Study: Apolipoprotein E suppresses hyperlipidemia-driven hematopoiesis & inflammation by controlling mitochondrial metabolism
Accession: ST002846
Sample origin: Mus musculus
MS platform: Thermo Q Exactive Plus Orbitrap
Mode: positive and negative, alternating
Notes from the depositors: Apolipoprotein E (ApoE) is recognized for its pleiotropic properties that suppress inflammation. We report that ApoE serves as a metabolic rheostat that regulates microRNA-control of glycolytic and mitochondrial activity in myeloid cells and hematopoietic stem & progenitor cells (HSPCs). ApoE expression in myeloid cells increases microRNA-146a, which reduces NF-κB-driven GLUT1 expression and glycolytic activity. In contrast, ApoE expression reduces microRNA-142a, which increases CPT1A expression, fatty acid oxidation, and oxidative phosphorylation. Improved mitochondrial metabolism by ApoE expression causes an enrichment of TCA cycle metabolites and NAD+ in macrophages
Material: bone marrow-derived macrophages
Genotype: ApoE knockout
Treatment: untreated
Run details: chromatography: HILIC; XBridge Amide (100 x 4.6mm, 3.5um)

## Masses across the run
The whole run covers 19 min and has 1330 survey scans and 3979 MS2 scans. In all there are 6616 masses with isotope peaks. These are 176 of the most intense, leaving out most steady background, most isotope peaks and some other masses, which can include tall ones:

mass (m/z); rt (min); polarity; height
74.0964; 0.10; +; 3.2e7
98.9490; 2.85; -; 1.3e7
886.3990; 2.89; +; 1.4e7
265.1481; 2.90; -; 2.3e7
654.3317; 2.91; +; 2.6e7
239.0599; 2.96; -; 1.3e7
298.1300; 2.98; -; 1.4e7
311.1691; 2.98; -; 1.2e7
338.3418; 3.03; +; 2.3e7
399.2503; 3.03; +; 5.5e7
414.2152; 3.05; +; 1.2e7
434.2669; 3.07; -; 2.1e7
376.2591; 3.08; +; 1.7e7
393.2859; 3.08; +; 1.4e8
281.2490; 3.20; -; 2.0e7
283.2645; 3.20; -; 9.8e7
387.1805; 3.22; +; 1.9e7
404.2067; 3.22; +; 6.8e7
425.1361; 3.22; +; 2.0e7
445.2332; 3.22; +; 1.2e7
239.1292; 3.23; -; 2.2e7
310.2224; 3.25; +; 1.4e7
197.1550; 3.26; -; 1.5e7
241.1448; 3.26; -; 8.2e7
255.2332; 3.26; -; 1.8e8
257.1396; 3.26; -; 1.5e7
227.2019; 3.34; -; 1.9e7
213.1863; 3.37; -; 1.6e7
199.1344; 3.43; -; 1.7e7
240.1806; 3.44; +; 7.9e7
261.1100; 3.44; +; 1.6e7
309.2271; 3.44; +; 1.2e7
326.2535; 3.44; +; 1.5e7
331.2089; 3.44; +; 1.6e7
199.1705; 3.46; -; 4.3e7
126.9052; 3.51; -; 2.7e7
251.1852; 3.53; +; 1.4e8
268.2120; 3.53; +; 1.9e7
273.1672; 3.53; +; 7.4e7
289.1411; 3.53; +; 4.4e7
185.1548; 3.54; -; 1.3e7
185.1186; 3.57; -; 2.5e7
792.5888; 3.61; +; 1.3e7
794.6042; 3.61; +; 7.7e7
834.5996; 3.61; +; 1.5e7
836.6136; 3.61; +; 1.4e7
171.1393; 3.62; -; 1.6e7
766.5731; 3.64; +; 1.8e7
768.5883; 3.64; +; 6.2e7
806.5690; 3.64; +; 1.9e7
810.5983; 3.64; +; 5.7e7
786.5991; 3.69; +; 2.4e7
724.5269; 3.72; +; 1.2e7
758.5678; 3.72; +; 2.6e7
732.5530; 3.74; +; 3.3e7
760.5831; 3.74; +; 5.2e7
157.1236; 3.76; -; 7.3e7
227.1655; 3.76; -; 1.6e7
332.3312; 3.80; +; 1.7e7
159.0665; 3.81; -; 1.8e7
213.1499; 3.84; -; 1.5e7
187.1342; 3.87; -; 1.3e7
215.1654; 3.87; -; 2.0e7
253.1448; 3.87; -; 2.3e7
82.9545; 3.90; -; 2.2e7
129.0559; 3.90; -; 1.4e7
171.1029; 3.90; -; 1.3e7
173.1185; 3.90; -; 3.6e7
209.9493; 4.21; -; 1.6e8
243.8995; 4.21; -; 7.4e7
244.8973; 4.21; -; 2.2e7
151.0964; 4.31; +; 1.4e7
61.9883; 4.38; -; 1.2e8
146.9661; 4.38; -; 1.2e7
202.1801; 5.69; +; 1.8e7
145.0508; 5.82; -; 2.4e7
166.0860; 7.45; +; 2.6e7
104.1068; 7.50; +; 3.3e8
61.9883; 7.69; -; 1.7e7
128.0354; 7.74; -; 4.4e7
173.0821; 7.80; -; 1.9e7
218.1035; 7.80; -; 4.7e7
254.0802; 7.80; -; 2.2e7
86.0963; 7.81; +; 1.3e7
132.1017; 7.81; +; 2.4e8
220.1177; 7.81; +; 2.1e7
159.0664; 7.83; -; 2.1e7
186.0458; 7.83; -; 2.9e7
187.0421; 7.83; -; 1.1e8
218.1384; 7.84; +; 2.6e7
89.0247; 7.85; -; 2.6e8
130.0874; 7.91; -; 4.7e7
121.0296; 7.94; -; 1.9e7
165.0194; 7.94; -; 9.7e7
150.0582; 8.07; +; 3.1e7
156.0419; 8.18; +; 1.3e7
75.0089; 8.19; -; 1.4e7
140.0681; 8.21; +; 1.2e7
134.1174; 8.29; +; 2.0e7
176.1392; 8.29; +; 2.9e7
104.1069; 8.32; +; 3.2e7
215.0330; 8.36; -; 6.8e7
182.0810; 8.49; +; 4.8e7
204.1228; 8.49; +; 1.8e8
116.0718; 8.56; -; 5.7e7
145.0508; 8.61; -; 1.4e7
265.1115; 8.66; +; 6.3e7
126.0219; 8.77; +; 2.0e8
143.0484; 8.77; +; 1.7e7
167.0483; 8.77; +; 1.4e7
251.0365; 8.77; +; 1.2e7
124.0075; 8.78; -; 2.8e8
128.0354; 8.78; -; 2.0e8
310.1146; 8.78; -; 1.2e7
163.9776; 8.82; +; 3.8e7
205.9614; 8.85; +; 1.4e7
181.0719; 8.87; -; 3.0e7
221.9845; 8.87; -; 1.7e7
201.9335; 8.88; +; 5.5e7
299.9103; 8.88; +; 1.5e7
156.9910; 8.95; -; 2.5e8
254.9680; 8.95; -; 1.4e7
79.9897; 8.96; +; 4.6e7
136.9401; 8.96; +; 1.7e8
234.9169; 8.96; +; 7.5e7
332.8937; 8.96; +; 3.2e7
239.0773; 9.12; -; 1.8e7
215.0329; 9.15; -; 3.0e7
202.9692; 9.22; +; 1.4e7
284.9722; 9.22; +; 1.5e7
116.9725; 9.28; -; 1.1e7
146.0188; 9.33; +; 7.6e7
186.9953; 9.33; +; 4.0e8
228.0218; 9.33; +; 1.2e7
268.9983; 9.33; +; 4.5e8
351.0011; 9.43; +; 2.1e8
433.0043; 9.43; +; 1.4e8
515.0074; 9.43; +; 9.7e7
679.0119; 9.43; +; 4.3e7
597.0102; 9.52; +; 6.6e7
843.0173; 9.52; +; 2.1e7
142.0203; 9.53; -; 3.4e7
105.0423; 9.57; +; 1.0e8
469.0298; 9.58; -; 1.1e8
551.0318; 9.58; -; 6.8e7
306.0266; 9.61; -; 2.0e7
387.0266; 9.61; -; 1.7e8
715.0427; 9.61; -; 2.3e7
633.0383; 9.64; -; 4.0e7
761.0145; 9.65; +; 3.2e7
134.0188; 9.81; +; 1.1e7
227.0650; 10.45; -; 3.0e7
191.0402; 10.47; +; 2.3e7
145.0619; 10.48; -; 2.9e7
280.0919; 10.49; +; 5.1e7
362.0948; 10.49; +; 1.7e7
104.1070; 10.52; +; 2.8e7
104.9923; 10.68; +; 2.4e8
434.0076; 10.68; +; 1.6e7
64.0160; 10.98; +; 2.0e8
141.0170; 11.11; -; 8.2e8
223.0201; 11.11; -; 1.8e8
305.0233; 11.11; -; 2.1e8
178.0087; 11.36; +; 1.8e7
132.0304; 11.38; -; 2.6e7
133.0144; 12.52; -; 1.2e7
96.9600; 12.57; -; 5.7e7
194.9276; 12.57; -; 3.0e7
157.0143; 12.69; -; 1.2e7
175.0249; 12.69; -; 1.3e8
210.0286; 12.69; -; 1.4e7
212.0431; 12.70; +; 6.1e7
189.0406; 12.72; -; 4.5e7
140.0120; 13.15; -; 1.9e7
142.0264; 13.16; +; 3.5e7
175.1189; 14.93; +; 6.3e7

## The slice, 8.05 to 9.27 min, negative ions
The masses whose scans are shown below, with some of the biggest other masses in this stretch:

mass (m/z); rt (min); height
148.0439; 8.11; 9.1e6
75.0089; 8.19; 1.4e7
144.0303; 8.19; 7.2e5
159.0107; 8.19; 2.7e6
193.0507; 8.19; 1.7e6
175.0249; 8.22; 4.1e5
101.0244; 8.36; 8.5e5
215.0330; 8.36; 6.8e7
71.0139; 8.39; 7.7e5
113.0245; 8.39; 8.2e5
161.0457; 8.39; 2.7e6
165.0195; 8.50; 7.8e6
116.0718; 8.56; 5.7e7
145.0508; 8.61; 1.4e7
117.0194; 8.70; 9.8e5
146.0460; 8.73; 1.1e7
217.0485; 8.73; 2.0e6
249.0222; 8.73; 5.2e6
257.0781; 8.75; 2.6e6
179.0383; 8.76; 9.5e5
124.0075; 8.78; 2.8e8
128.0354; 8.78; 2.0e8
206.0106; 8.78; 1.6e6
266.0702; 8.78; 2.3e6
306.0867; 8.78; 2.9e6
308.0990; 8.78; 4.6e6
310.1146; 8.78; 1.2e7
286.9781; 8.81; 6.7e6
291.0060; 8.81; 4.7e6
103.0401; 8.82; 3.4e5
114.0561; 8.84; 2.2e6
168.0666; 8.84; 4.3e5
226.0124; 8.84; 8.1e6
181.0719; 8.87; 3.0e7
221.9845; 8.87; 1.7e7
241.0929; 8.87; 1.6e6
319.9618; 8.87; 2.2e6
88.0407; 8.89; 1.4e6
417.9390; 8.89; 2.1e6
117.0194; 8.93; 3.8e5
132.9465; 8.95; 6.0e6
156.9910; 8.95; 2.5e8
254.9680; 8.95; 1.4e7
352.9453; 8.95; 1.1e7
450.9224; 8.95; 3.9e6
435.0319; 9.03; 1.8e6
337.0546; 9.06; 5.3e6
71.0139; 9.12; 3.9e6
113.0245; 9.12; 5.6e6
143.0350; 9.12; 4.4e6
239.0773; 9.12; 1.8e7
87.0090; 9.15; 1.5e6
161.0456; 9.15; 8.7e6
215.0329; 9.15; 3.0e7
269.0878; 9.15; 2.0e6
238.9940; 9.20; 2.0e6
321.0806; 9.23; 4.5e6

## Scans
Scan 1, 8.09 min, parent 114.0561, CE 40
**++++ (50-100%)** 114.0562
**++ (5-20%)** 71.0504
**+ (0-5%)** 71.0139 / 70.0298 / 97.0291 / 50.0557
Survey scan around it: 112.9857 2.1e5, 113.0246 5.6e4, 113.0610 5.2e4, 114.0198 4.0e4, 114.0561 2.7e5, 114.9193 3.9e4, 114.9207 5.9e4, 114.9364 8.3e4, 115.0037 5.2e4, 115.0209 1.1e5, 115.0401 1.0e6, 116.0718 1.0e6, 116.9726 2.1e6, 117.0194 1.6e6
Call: Ion C5H8NO2-, likely [M-H]- of C5H9NO2; structure open.
Peak assignments:
70.0298: C3H4NO- loss of C2H4O
71.0139: C3H3O2- loss of C2H5N
71.0504: C4H7O- loss of HNCO
97.0291: C5H5O2- loss of NH3
114.0562: C5H8NO2- precursor

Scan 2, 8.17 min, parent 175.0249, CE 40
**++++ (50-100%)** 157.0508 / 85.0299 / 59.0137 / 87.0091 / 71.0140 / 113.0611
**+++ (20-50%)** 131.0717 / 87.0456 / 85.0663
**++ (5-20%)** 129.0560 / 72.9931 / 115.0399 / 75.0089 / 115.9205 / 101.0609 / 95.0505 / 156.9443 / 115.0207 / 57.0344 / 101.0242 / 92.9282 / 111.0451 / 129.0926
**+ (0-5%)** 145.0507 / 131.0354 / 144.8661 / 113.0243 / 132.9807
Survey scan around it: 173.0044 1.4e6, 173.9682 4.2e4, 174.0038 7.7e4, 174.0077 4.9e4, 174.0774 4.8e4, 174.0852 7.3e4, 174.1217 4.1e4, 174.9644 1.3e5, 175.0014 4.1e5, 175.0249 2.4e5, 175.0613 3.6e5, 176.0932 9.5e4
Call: The ion is C6H7O6-. The spectrum may be mixed.
Peak assignments:
57.0344: C3H5O-
59.0137: C2H3O2-
71.0140: C3H3O2-
72.9931: C2HO3-
75.0089: C2H3O3-
85.0299: C4H5O2- loss of C2H2O4
87.0091: C3H3O3- loss of C3H4O3
87.0456: C4H7O2- loss of C2O4
101.0242: C4H5O3- loss of C2H2O3
131.0354: C5H7O4- loss of CO2

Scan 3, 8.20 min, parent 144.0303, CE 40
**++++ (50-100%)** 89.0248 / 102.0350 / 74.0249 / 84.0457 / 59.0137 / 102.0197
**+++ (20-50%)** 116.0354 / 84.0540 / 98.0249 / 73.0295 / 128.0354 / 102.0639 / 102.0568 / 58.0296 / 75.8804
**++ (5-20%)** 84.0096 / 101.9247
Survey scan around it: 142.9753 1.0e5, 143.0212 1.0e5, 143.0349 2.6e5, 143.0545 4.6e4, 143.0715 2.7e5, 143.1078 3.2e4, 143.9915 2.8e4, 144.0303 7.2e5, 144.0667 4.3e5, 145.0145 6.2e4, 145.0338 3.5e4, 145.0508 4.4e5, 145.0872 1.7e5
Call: The ion is C5H6NO4-.
Peak assignments:
58.0296: C2H4NO- loss of C3H2O3
59.0137: C2H3O2- loss of C3H3NO2
73.0295: C3H5O2- loss of C2HNO2
74.0249: C2H4NO2- loss of C3H2O2
84.0096: C3H2NO2- loss of C2H4O2
89.0248: C3H5O3- loss of C2HNO
98.0249: C4H4NO2- loss of CH2O2
102.0197: C3H4NO3- loss of C2H2O
116.0354: C4H6NO3- loss of CO

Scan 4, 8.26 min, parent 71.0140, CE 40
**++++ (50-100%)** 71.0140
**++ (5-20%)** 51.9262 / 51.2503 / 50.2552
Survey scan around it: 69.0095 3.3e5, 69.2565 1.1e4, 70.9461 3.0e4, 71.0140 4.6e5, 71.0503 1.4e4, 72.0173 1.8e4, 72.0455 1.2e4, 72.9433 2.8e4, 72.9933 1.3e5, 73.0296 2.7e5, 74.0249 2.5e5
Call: The ion is C3H3O2-. Possibly formed in the source.

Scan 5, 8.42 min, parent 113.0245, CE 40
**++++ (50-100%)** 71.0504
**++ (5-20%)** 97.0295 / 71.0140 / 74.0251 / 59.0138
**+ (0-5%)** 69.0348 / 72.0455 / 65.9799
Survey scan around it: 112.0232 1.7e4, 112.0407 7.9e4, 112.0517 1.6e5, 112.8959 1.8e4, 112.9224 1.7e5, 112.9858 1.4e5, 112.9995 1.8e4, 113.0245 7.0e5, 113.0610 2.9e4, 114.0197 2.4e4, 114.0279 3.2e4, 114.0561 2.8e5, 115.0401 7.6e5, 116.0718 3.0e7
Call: Ion C5H5O3-, likely [M-H]- of C5H6O3; structure open. Some main peaks are unassigned, so the spectrum may be mixed.

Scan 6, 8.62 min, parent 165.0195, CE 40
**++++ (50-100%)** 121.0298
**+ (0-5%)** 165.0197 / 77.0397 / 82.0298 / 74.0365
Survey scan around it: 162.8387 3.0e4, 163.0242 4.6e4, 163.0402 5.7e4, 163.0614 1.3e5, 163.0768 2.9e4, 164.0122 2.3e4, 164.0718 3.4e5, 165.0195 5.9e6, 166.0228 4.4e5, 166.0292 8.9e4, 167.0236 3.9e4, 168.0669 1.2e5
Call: Ion C8H5O4-, likely [M-H]- of C8H6O4; structure open.
Chance of each structure for C8H6O4 [M-H]-:
0.41 Terephthalic acid, O=C(O)c1ccc(C(=O)O)cc1
0.59 none of these
Peak assignments:
121.0298: C7H5O2- loss of CO2
165.0197: C8H5O4- precursor

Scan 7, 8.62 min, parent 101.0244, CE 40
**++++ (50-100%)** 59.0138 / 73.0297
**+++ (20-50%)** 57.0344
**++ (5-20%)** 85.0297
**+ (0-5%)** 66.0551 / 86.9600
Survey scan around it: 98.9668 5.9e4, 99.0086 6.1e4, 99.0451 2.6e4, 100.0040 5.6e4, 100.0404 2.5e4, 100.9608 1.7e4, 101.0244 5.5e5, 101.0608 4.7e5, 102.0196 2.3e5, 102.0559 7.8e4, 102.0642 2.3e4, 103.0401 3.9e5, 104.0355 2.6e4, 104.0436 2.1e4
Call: The ion is C4H5O3-.
Peak assignments:
57.0344: C3H5O- loss of CO2
59.0138: C2H3O2- loss of C2H2O
73.0297: C3H5O2- loss of CO

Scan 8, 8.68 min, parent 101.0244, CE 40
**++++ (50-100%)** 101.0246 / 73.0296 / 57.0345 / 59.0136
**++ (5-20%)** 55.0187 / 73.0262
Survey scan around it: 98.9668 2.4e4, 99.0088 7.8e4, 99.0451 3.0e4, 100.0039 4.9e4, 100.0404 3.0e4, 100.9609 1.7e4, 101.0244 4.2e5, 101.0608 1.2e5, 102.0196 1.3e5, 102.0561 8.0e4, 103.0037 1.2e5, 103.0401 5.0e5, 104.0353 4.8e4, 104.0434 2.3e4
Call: The ion is C4H5O3-.
Peak assignments:
55.0187: C3H3O- loss of CH2O2
57.0345: C3H5O- loss of CO2
59.0136: C2H3O2- loss of C2H2O
73.0296: C3H5O2- loss of CO
101.0246: C4H5O3- precursor

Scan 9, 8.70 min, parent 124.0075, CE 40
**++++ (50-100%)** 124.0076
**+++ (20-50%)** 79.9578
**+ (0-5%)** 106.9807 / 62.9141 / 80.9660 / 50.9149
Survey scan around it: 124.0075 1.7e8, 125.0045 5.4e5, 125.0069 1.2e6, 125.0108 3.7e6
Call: C2H7NO3S, seen as [M-H]-; assigned to Taurine, NCCS(=O)(=O)O.
Chance of each structure for C2H7NO3S [M-H]-:
0.97 Taurine, NCCS(=O)(=O)O
0.03 none of these
Peak assignments:
106.9807: C2H3O3S- loss of NH3
124.0076: C2H6NO3S- precursor

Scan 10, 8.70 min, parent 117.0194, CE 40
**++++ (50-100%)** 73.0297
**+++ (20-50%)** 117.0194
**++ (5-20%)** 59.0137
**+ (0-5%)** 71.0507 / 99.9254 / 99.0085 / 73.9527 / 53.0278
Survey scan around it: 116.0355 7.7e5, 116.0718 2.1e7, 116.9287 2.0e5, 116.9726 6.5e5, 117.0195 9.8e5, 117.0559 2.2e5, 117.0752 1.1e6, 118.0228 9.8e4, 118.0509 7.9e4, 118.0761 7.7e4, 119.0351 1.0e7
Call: The ion is C4H5O4-.
Peak assignments:
59.0137: C2H3O2- loss of C2H2O2
73.0297: C3H5O2- loss of CO2
117.0194: C4H5O4- precursor

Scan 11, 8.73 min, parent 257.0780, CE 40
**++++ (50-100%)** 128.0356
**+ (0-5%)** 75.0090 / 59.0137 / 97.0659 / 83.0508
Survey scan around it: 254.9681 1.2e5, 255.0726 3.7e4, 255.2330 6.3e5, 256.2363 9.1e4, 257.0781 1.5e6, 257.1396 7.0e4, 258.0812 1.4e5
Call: The ion is C10H13N2O6-.
Peak assignments:
128.0356: C5H6NO3-

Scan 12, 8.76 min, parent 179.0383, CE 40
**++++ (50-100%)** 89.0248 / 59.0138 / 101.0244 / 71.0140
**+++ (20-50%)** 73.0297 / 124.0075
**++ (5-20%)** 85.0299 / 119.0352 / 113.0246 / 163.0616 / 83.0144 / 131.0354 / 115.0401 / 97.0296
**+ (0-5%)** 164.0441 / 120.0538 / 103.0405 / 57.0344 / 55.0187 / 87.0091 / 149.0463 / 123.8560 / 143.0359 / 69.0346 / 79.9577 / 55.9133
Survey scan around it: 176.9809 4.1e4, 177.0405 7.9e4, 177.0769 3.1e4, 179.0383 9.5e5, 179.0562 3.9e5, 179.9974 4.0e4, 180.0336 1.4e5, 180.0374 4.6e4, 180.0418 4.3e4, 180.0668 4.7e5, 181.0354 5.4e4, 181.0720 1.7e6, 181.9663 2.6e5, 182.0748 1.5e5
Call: Ion C6H11O4S-, likely [M-H]- of C6H12O4S; structure open.
Chance of each structure for C6H12O4S [M-H]-:
0.22 S5-methyl-5-thio-ribose, CSCC1OC(O)C(O)C1O
0.12 2-(hydroxymethyl)-5-methylsulfanyloxolane-3,4-diol, CSC1OC(CO)C(O)C1O
0.03 2-(hydroxymethyl)-5-sulfanyloxane-3,4-diol, OCC1OCC(S)C(O)C1O
0.03 2-(sulfanylmethyl)oxane-3,4,5-triol, OC1COC(CS)C(O)C1O (in silico)
0.60 none of these
Peak assignments:
59.0138: C2H3O2-
71.0140: C3H3O2-
73.0297: C3H5O2-
83.0144: C4H3O2-
85.0299: C4H5O2- loss of C2H6O2S
89.0248: C3H5O3- loss of C3H6OS
97.0296: C5H5O2-
101.0244: C4H5O3- loss of C2H6OS
113.0246: C5H5O3-
115.0401: C5H7O3- loss of CH4OS
119.0352: C4H7O4- loss of C2H4S
131.0354: C5H7O4- loss of CH4S

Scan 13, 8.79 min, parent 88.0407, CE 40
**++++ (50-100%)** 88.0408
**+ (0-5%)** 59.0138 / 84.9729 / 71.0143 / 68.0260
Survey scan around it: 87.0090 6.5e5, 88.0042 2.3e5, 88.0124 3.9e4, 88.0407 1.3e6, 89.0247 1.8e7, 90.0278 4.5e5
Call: Ion C3H6NO2-, likely [M-H]- of C3H7NO2; structure open.
Chance of each structure for C3H7NO2 [M-H]-:
0.34 beta-Alanine, NCCC(=O)O
0.66 none of these
Peak assignments:
59.0138: C2H3O2- loss of CH3N
71.0143: C3H3O2- loss of NH3
88.0408: C3H6NO2- precursor

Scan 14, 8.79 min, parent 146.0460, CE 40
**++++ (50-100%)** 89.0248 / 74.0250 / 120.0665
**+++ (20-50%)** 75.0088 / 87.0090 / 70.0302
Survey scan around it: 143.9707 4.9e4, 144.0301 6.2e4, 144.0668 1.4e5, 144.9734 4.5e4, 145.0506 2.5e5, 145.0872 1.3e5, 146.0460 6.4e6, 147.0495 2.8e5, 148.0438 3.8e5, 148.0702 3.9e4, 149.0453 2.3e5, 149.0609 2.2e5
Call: The ion is C5H8NO4-.
Peak assignments:
70.0302: C3H4NO- loss of C2H4O3
74.0250: C2H4NO2- loss of C3H4O2
75.0088: C2H3O3- loss of C3H5NO
87.0090: C3H3O3- loss of C2H5NO
89.0248: C3H5O3- loss of C2H3NO

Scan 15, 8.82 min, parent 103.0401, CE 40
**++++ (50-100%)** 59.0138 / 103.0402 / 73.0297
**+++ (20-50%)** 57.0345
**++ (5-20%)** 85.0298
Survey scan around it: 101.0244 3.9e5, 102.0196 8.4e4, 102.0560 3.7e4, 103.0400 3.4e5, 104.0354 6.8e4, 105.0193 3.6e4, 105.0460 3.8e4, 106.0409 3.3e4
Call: The ion is C4H7O3-.
Peak assignments:
57.0345: C3H5O- loss of CH2O2
59.0138: C2H3O2- loss of C2H4O
73.0297: C3H5O2- loss of CH2O
85.0298: C4H5O2- loss of H2O
103.0402: C4H7O3- precursor

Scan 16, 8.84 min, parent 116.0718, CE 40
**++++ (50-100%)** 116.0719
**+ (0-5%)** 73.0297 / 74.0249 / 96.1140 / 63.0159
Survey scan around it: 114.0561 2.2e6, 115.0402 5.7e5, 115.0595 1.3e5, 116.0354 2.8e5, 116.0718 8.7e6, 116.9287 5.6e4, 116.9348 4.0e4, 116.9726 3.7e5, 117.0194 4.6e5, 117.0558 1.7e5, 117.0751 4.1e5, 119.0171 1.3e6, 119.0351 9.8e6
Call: The ion is C5H10NO2-.
Peak assignments:
73.0297: C3H5O2- loss of C2H5N
74.0249: C2H4NO2- loss of C3H6
116.0719: C5H10NO2- precursor

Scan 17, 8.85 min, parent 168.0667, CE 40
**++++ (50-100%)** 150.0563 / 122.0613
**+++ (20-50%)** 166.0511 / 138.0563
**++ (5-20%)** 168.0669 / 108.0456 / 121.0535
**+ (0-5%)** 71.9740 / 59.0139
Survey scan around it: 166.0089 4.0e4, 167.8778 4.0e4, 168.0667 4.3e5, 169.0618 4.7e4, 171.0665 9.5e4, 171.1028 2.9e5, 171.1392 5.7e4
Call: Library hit: pyridoxine; C8H11NO3; [M-H]-; Cc1ncc(CO)c(CO)c1O. Regioisomers cannot be ruled out by MS2.
Peak assignments:
108.0456: C6H6NO- loss of C2H4O2
122.0613: C7H8NO- loss of CH2O2
138.0563: C7H8NO2- loss of CH2O
150.0563: C8H8NO2- loss of H2O
168.0669: C8H10NO3- precursor

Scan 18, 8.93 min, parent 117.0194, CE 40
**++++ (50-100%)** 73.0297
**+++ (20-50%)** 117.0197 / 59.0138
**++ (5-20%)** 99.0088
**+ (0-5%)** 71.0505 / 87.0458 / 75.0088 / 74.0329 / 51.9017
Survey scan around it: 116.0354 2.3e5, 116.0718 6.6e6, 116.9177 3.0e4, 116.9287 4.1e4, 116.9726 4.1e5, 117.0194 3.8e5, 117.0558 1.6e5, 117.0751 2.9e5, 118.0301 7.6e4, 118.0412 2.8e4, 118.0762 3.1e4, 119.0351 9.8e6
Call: The ion is C4H5O4-.
Peak assignments:
59.0138: C2H3O2- loss of C2H2O2
73.0297: C3H5O2- loss of CO2
99.0088: C4H3O3- loss of H2O
117.0197: C4H5O4- precursor

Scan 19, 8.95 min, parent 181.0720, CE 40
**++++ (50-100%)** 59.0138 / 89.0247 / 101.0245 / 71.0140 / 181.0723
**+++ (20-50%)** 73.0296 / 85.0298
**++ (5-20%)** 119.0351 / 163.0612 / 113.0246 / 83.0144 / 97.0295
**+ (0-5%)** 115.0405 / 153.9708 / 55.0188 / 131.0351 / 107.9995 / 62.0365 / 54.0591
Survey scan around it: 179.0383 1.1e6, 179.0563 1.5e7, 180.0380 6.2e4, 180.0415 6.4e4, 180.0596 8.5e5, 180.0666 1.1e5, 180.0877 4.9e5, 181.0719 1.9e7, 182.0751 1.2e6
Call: [M-H]- of C6H14O6. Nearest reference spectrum Mannitol, OCC(O)C(O)C(O)C(O)CO; the fit is partial, so an isomer is as likely.
Peak assignments:
55.0188: C3H3O-
59.0138: C2H3O2-
71.0140: C3H3O2-
73.0296: C3H5O2-
83.0144: C4H3O2-
85.0298: C4H5O2-
89.0247: C3H5O3- loss of C3H8O3
97.0295: C5H5O2-
101.0245: C4H5O3-
113.0246: C5H5O3-
115.0405: C5H7O3-
119.0351: C4H7O4- loss of C2H6O2
131.0351: C5H7O4-
163.0612: C6H11O5- loss of H2O
181.0723: C6H13O6- precursor

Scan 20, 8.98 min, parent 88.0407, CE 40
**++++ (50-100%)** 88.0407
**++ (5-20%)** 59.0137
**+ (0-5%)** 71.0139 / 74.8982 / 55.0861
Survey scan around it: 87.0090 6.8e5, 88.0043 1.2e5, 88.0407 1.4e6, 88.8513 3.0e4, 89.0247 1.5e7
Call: Ion C3H6NO2-, likely [M-H]- of C3H7NO2; structure open.
Chance of each structure for C3H7NO2 [M-H]-:
0.34 beta-Alanine, NCCC(=O)O
0.66 none of these
Peak assignments:
59.0137: C2H3O2- loss of CH3N
71.0139: C3H3O2- loss of NH3
88.0407: C3H6NO2- precursor

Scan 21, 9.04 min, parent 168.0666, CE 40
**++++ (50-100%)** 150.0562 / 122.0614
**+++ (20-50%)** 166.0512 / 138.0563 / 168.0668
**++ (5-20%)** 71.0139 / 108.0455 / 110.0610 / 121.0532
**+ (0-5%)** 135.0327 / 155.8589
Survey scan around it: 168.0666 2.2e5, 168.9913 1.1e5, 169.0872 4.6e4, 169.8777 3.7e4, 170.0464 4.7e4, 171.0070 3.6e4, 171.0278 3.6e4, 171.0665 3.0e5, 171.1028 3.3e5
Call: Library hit: pyridoxine; C8H11NO3; [M-H]-; Cc1ncc(CO)c(CO)c1O.
Peak assignments:
108.0455: C6H6NO- loss of C2H4O2
110.0610: C6H8NO- loss of C2H2O2
122.0614: C7H8NO- loss of CH2O2
138.0563: C7H8NO2- loss of CH2O
150.0562: C8H8NO2- loss of H2O
168.0668: C8H10NO3- precursor

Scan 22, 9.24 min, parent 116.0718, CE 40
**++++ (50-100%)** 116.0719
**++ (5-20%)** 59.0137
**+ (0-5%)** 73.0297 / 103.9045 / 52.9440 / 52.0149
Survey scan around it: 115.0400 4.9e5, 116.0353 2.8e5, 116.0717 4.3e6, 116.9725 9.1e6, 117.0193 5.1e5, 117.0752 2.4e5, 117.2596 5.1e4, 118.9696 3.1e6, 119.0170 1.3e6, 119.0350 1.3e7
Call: The ion is C5H10NO2-.
Peak assignments:
59.0137: C2H3O2- loss of C3H7N
73.0297: C3H5O2- loss of C2H5N
116.0719: C5H10NO2- precursor

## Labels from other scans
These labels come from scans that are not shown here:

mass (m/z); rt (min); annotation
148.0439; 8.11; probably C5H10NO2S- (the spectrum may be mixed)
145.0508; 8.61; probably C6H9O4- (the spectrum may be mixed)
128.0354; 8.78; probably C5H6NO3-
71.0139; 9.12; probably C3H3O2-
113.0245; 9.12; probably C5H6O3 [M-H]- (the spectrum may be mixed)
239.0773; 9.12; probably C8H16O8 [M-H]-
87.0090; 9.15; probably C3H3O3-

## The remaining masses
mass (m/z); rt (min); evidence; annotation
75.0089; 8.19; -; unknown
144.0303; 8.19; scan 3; C5H6NO4-
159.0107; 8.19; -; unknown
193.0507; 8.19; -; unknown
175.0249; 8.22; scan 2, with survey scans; probably an isotope peak of 173.0264, and not the ion that its scan alone suggests
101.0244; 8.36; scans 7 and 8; C4H5O3-
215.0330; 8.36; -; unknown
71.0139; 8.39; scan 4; probably C3H3O2-
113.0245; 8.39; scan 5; probably C5H6O3 [M-H]- (the spectrum may be mixed)
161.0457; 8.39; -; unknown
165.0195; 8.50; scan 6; probably C8H6O4 [M-H]-
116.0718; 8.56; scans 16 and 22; C5H10NO2-
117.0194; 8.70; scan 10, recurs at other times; C4H5O4- (perhaps background, or a peak's tail)
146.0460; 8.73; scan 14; C5H8NO4-
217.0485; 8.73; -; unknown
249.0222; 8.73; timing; probably [2M-H]- of the molecule that gives 124.0075 (Taurine)
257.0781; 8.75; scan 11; C10H13N2O6-
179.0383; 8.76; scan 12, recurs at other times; probably C6H12O4S [M-H]- (perhaps background, or a peak's tail)
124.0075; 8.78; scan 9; Taurine, C2H7NO3S [M-H]-
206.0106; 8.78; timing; probably [M-H+CH3COONa]- of the molecule that gives 124.0075 (Taurine)
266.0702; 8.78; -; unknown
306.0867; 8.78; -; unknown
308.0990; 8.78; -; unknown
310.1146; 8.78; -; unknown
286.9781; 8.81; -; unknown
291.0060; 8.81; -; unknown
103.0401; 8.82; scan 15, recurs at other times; C4H7O3- (perhaps background, or a peak's tail)
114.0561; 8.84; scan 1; probably C5H9NO2 [M-H]-
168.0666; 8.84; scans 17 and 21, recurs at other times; putatively pyridoxine, C8H11NO3 [M-H]- (perhaps background, or a peak's tail)
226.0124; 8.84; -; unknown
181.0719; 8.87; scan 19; tentatively Mannitol or an isomer, C6H14O6 [M-H]-
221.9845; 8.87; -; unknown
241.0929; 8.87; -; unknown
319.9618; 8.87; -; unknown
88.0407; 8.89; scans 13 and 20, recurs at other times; probably C3H7NO2 [M-H]- (perhaps background, or a peak's tail)
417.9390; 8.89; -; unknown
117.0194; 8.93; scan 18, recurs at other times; C4H5O4- (perhaps background, or a peak's tail)
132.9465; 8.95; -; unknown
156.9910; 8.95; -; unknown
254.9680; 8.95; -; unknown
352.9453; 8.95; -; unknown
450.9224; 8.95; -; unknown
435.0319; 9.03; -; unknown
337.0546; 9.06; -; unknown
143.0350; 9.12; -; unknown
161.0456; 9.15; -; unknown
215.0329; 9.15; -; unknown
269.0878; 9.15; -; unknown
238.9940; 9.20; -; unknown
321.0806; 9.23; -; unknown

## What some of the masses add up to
- At 8.78 min, 3 masses probably come from one molecule, Taurine (C2H7NO3S): 124.0075 [M-H]-, 206.0106 [M-H+CH3COONa]- and 249.0222 [2M-H]-.